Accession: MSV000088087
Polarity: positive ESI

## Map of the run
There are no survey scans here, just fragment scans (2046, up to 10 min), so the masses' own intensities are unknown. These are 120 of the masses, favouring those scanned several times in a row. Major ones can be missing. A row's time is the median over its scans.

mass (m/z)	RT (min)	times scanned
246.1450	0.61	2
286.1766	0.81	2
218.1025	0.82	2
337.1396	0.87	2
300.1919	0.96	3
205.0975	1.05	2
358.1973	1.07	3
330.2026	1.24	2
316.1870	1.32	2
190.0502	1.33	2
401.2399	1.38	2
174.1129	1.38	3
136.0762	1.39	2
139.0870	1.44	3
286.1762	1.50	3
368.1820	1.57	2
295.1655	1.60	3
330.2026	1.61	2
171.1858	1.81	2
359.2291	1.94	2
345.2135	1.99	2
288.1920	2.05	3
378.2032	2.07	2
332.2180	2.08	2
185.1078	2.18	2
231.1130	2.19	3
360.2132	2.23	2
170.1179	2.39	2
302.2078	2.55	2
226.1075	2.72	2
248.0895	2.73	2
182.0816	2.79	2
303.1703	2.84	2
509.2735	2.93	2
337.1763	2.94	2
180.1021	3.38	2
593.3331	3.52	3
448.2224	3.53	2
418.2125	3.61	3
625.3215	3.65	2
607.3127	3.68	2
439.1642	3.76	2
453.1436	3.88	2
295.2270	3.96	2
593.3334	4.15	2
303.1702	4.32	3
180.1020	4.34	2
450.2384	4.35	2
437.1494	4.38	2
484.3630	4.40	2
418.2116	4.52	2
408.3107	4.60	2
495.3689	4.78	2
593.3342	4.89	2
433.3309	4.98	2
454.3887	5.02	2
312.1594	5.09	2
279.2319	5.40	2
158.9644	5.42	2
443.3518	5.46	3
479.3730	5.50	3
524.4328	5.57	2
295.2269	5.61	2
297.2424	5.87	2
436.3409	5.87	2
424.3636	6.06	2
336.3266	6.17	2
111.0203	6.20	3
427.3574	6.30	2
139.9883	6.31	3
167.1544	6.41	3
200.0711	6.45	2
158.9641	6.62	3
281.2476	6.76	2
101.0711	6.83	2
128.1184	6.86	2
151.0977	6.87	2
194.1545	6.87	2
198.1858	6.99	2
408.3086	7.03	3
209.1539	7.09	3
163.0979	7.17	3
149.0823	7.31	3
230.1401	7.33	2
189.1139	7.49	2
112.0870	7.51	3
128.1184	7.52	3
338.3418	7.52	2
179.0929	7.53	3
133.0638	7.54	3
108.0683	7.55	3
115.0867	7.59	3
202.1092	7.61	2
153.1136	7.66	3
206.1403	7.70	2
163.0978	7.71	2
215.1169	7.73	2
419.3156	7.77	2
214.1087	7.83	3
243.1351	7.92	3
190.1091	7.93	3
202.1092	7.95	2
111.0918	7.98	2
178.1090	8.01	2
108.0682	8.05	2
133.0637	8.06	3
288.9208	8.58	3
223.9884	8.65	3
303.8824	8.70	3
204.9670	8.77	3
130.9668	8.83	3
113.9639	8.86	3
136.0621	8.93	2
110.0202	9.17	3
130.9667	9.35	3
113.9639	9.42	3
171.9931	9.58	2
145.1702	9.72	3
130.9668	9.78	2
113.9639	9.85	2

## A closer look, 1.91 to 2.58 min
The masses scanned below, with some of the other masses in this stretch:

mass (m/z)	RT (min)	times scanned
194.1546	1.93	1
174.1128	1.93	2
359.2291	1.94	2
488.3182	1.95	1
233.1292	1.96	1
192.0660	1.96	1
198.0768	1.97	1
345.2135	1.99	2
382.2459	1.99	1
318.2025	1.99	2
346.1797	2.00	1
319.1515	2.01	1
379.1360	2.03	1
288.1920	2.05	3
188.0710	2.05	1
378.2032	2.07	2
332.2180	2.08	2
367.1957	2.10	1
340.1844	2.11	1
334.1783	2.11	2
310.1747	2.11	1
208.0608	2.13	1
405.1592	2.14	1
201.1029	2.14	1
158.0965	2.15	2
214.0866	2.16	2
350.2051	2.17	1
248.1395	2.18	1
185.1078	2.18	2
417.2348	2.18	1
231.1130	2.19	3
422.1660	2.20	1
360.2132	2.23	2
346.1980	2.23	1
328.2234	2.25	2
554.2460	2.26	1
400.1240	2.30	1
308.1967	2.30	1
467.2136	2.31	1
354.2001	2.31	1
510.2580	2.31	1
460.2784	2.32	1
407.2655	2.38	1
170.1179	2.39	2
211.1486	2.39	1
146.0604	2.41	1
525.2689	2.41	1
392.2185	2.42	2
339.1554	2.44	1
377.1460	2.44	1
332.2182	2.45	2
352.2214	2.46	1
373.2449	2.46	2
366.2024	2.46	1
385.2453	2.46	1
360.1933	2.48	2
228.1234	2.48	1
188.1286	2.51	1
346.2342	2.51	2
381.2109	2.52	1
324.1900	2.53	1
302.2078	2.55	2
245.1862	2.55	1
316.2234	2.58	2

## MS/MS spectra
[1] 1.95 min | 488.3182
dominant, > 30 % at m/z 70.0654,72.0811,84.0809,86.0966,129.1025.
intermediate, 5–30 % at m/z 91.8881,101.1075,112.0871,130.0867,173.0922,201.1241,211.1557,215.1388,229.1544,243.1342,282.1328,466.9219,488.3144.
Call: Low-mass fragments fit 129.1025 C6H13N2O+, 86.0966 C5H12N+, 84.0809 C5H10N+, 72.0811 C4H10N+, 70.0654 C4H8N+. Commonly read as 86.0966 (leucine or isoleucine immonium), 84.0809 (lysine or pipecolate immonium), 70.0654 (proline immonium), though other structures fit.

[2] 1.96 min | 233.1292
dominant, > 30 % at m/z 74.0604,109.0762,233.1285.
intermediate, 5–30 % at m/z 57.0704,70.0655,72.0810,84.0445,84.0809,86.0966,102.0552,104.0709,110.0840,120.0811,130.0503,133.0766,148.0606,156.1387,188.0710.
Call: Losses from the precursor: C2H7N to 188.0710. Likely formula C13H16N2O2 ([M+H]+, ion C13H17N2O2+). A better scan would help confirm this.
Structure candidates for C13H16N2O2 [M+H]+, most likely first:
2-(dimethylamino)-3-(1H-indol-3-yl)propanoic acid, CN(C)C(Cc1c[nH]c2ccccc12)C(=O)O: 23%
other: 77%

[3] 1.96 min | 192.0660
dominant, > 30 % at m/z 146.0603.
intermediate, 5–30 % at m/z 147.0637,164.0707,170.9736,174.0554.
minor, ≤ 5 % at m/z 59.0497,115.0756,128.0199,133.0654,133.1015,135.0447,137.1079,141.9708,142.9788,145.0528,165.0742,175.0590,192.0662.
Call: Ion formula C10H10NO3+; adduct and structure open. Likely class: Indoles and derivatives. May be an in-source fragment.

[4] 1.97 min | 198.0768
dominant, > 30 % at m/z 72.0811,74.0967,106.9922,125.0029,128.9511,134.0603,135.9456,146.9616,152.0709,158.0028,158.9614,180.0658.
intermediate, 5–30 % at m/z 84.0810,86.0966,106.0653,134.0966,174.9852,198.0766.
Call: Losses from the precursor: H2O to 180.0658, CH2O2 to 152.0709, CH2O2 + H2O to 134.0603. Ion formula C9H12NO4+; adduct and structure open. A better scan would help confirm this.

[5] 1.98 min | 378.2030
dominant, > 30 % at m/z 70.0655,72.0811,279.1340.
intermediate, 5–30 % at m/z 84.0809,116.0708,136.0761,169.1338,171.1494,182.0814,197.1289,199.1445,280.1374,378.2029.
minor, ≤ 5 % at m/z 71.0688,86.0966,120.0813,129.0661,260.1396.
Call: Likely formula C19H27N3O5 ([M+H]+, ion C19H28N3O5+). A better scan would help confirm this.

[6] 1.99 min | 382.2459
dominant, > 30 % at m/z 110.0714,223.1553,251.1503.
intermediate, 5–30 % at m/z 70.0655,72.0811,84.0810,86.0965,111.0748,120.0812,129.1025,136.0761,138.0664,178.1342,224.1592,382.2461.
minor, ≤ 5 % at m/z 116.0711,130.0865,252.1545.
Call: Peaks explained: 251.1503 C12H19N4O2+, 223.1553 C11H19N4O+, 110.0714 C5H8N3+. Tentatively CCC(C)C(NC(=O)C(Cc1cnc[nH]1)NC(=O)C(N)CC(C)C)C(=O)O or a related isomer (C18H31N5O4, [M+H]+). Likely class: Polypeptides.

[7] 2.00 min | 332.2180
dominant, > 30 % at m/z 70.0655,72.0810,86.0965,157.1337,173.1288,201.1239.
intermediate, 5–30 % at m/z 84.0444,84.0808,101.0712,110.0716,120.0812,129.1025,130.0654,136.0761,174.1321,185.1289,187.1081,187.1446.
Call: Fragment formulas: 173.1288 C8H17N2O2+, 86.0965 C5H12N+, 70.0655 C4H8N+. Likely formula C15H29N3O5 ([M+H]+, ion C15H30N3O5+).

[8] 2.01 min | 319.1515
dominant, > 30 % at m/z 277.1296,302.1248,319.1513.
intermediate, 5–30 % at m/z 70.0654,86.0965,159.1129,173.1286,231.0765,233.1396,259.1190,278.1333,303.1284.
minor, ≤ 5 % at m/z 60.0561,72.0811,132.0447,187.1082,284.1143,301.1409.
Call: Assigned ions: 302.1248 C14H16N5O3+, 277.1296 C13H17N4O3+, 259.1190 C13H15N4O2+. Tentative composition C14H19N6O3+.

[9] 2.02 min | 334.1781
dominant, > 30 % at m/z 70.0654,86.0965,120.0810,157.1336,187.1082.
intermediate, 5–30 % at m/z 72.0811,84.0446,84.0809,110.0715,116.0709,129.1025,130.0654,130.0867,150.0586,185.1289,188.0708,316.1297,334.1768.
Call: Assigned ions: 187.1082 C8H15N2O3+, 157.1336 C8H17N2O+, 86.0965 C5H12N+, 70.0654 C4H8N+. Tentative composition C17H24N3O4+.

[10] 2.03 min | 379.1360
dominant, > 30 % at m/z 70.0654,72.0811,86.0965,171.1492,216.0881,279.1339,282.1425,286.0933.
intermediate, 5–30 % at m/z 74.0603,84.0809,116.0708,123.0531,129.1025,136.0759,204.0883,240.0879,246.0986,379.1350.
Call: Low-mass fragments fit 171.1492 C9H19N2O+, 86.0965 C5H12N+, 84.0809 C5H10N+, 72.0811 C4H10N+, 70.0654 C4H8N+. Commonly read as 86.0965 (leucine or isoleucine immonium), 84.0809 (lysine or pipecolate immonium), 70.0654 (proline immonium), though other structures fit. Formula candidates: C15H19N6O6+ 0.20; C15H27N2O5S2+ 0.11.

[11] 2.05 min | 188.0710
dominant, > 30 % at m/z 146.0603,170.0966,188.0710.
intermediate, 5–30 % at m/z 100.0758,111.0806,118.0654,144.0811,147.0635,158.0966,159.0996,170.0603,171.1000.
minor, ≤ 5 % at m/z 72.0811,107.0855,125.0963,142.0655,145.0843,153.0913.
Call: Fragment formulas: 170.0603 C11H8NO+, 146.0603 C9H8NO+, 144.0811 C10H10N+, 118.0654 C8H8N+. Ion formula C11H10NO2+; adduct and structure open. May be an in-source fragment.

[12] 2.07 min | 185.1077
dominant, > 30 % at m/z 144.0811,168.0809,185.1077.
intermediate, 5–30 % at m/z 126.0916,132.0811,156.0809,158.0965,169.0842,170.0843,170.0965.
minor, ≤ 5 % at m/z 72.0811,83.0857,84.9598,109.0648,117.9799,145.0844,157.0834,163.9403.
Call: Assigned product ions: 168.0809 C12H10N+, 158.0965 C11H12N+, 156.0809 C11H10N+, 144.0811 C10H10N+. Ion formula C12H13N2+; adduct and structure open.

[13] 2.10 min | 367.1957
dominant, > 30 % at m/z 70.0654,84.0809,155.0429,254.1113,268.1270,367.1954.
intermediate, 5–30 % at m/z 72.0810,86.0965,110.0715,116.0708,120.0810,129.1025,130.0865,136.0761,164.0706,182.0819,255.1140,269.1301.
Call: Fragment formulas: 268.1270 C10H19N3NaO4+, 155.0429 C4H8N2NaO3+. Likely formula C15H28N4O5 ([M+Na]+, ion C15H28N4NaO5+).

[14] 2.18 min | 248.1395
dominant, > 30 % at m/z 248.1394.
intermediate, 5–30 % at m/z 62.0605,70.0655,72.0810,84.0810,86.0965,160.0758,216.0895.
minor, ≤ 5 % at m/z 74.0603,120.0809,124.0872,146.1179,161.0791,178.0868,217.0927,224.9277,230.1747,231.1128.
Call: Assigned product ions: 160.0758 C10H10NO+, 86.0965 C5H12N+. Tentative composition C13H18N3O2+.

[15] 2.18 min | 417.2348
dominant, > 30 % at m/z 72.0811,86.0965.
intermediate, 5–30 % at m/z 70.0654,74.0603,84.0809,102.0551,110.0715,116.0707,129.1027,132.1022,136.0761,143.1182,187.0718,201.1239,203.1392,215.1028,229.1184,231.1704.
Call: Fragments: 201.1239 C9H17N2O3+, 86.0965 C5H12N+, 72.0811 C4H10N+. Likely formula C18H32N4O7 ([M+H]+, ion C18H33N4O7+).

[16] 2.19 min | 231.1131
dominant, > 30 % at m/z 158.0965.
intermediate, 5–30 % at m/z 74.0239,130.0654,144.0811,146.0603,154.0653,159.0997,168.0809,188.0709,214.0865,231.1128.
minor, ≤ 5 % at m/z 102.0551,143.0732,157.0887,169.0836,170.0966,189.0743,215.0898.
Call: Fragment formulas: 188.0709 C11H10NO2+, 158.0965 C11H12N+. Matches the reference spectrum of Tetrahydroharman-3-carboxylic acid. Formula C13H14N2O2, ion [M+H]+, structure C1c2c([nH]c3ccccc23)C(C)NC1C(=O)O. Compound class: Alkaloids and derivatives / Harmala alkaloids.

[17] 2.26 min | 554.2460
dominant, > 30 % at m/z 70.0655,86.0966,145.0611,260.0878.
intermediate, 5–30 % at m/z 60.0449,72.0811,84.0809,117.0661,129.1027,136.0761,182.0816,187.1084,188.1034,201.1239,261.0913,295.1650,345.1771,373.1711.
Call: Assigned product ions: 260.0878 C9H14N3O6+, 86.0966 C5H12N+. Likely formula C24H35N5O10 ([M+H]+, ion C24H36N5O10+). Likely class: Polypeptides.

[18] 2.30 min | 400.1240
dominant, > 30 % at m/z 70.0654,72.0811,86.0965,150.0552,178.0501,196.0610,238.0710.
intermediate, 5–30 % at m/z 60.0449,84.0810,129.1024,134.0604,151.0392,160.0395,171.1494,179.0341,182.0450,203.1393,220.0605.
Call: Fragments: 178.0501 C9H8NO3+, 86.0965 C5H12N+, 70.0654 C4H8N+. Ion formula C17H22NO10+; adduct and structure open.
Structure candidates, most likely first:
CC(=O)OCC(OC(C)=O)C(OC(C)=O)C1OC(C(=O)O)=CC2OC(C)=NC21 as [M+H]+: 26%
CC(=O)NC1C(O)C=C(C(=O)O)OC1C(OC(C)=O)C(COC(C)=O)OC(C)=O as [M+H-H2O]+: 13%
other: 61%

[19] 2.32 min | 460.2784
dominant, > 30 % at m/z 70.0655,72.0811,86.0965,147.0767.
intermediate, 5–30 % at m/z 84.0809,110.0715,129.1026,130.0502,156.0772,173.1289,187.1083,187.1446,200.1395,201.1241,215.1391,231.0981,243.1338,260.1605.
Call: Assigned ions: 147.0767 C5H11N2O3+, 86.0965 C5H12N+, 72.0811 C4H10N+, 70.0655 C4H8N+. Likely formula C20H37N5O7 ([M+H]+, ion C20H38N5O7+).

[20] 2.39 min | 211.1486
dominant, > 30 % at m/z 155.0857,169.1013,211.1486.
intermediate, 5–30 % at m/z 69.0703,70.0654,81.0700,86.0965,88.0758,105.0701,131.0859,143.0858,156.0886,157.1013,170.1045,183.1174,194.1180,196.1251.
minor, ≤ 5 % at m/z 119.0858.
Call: Fragments: 183.1174 C14H15+, 169.1013 C13H13+, 157.1013 C12H13+, 155.0857 C12H11+, 143.0858 C11H11+, 105.0701 C8H9+. Ion formula C16H19+; adduct and structure open. May be an in-source fragment.

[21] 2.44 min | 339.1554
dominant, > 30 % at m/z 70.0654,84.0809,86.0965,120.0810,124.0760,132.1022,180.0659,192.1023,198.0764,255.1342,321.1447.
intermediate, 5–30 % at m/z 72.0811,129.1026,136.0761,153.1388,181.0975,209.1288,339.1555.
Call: Peaks explained: 86.0965 C5H12N+, 70.0654 C4H8N+. Level 4: C16H22N2O6 | [M+H]+.

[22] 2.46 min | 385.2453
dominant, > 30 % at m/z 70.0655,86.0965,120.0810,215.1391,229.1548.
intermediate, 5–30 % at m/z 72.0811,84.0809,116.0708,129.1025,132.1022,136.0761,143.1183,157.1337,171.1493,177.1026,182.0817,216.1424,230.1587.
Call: Assigned product ions: 229.1548 C11H21N2O3+, 215.1391 C10H19N2O3+, 86.0965 C5H12N+, 70.0655 C4H8N+. Likely formula C18H32N4O5 ([M+H]+, ion C18H33N4O5+). Likely class: Polypeptides.

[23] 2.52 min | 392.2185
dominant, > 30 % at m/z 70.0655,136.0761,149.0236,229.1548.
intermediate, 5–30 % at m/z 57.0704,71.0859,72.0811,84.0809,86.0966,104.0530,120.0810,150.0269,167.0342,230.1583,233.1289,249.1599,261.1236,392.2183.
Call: Fragments: 229.1548 C11H21N2O3+, 149.0236 C8H5O3+, 136.0761 C8H10NO+, 86.0966 C5H12N+, 72.0811 C4H10N+, 70.0655 C4H8N+. Likely formula C20H29N3O5 ([M+H]+, ion C20H30N3O5+).

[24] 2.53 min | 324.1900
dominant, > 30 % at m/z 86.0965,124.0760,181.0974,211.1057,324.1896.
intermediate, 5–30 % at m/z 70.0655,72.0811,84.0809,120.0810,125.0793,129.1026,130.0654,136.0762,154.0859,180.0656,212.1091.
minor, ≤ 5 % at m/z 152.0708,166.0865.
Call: Fragment formulas: 211.1057 C8H16N2NaO3+, 181.0974 C9H13N2O2+, 124.0760 C7H10NO+, 86.0965 C5H12N+. Likely formula C14H27N3O4 ([M+Na]+, ion C14H27N3NaO4+).

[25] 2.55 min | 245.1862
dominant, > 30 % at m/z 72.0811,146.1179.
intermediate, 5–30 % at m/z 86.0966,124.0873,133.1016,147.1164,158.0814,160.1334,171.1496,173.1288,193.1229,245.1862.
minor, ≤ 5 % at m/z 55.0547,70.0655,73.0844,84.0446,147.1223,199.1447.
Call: Peaks explained: 146.1179 C7H16NO2+, 86.0966 C5H12N+, 72.0811 C4H10N+. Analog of Valylproline (CC(C)C(N)C(=O)N1CCCC1C(=O)O); mass difference +30.0470, +C2H6. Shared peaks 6, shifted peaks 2. So [M+H]+ of C12H24N2O3. The formula is firmer than the structure.

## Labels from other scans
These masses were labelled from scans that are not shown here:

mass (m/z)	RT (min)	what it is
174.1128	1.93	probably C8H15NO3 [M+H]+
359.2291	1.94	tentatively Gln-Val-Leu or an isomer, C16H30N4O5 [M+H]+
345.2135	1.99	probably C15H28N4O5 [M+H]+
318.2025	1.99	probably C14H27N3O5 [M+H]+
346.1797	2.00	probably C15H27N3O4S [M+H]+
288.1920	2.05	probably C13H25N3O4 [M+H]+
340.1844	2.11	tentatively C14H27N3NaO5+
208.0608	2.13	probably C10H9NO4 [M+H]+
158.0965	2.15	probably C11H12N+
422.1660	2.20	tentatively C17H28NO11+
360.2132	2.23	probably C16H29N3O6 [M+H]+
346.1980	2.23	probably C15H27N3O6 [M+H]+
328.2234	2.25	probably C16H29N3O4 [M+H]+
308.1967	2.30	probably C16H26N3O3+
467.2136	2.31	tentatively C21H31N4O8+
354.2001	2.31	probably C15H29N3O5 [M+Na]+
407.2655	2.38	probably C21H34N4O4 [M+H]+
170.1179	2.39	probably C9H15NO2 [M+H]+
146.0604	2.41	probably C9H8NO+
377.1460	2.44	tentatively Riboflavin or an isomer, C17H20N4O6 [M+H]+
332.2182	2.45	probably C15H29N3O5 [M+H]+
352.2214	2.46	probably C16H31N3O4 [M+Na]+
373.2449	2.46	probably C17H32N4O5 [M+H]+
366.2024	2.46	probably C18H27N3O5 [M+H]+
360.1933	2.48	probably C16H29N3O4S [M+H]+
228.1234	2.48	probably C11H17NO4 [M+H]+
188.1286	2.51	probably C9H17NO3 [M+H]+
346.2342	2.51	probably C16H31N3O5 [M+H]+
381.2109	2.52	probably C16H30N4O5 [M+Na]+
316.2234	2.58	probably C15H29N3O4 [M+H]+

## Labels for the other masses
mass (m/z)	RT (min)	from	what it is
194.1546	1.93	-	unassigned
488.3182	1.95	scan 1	unassigned
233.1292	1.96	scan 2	probably C13H16N2O2 [M+H]+
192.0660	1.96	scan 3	C10H10NO3+
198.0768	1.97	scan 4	probably C9H12NO4+
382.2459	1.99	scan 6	tentatively CCC(C)C(NC(=O)C(Cc1cnc[nH]1)NC(=O)C(N)CC(C)C)C(=O)O or an isomer, C18H31N5O4 [M+H]+
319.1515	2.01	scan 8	tentatively C14H19N6O3+
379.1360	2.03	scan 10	unassigned
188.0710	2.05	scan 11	C11H10NO2+
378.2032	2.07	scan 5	probably C19H27N3O5 [M+H]+
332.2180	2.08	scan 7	probably C15H29N3O5 [M+H]+
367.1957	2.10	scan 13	probably C15H28N4O5 [M+Na]+
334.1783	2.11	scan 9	tentatively C17H24N3O4+
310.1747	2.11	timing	probably [M+Na]+ of the molecule that gives 288.1920 (C13H25N3O4)
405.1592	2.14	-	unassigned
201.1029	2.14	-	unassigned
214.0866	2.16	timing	probably [M+H-NH3]+ of the molecule that gives 231.1130 (putatively Tetrahydroharman-3-carboxylic acid)
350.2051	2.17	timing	probably [M+Na]+ of the molecule that gives 328.2234 (C16H29N3O4)
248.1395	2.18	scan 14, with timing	probably [M+NH4]+ of the molecule that gives 231.1130 (putatively Tetrahydroharman-3-carboxylic acid)
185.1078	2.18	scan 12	C12H13N2+
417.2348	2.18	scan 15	probably C18H32N4O7 [M+H]+
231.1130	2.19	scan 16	putatively Tetrahydroharman-3-carboxylic acid, C13H14N2O2 [M+H]+
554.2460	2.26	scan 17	probably C24H35N5O10 [M+H]+
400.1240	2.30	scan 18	C17H22NO10+
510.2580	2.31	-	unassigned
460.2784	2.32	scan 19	probably C20H37N5O7 [M+H]+
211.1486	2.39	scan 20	C16H19+
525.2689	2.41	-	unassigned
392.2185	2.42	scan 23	probably C20H29N3O5 [M+H]+
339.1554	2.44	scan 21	probably C16H22N2O6 [M+H]+
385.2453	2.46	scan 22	probably C18H32N4O5 [M+H]+
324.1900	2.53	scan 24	probably C14H27N3O4 [M+Na]+
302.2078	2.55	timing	probably [M+H]+ of the molecule that gives 324.1900 (C14H27N3O4)
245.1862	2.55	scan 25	probably C12H24N2O3 [M+H]+

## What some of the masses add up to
- At 2.05 min, 2 masses probably come from one molecule, C13H25N3O4: 288.1920 [M+H]+ and 310.1747 [M+Na]+.
- At 2.19 min, 3 masses probably come from one molecule, putatively Tetrahydroharman-3-carboxylic acid (C13H14N2O2): 231.1130 [M+H]+, 248.1395 [M+NH4]+ and 214.0866 [M+H-NH3]+.
- At 2.25 min, 2 masses probably come from one molecule, C16H29N3O4: 328.2234 [M+H]+ and 350.2051 [M+Na]+.
- At 2.53 min, 2 masses probably come from one molecule, C14H27N3O4: 324.1900 [M+Na]+ and 302.2078 [M+H]+.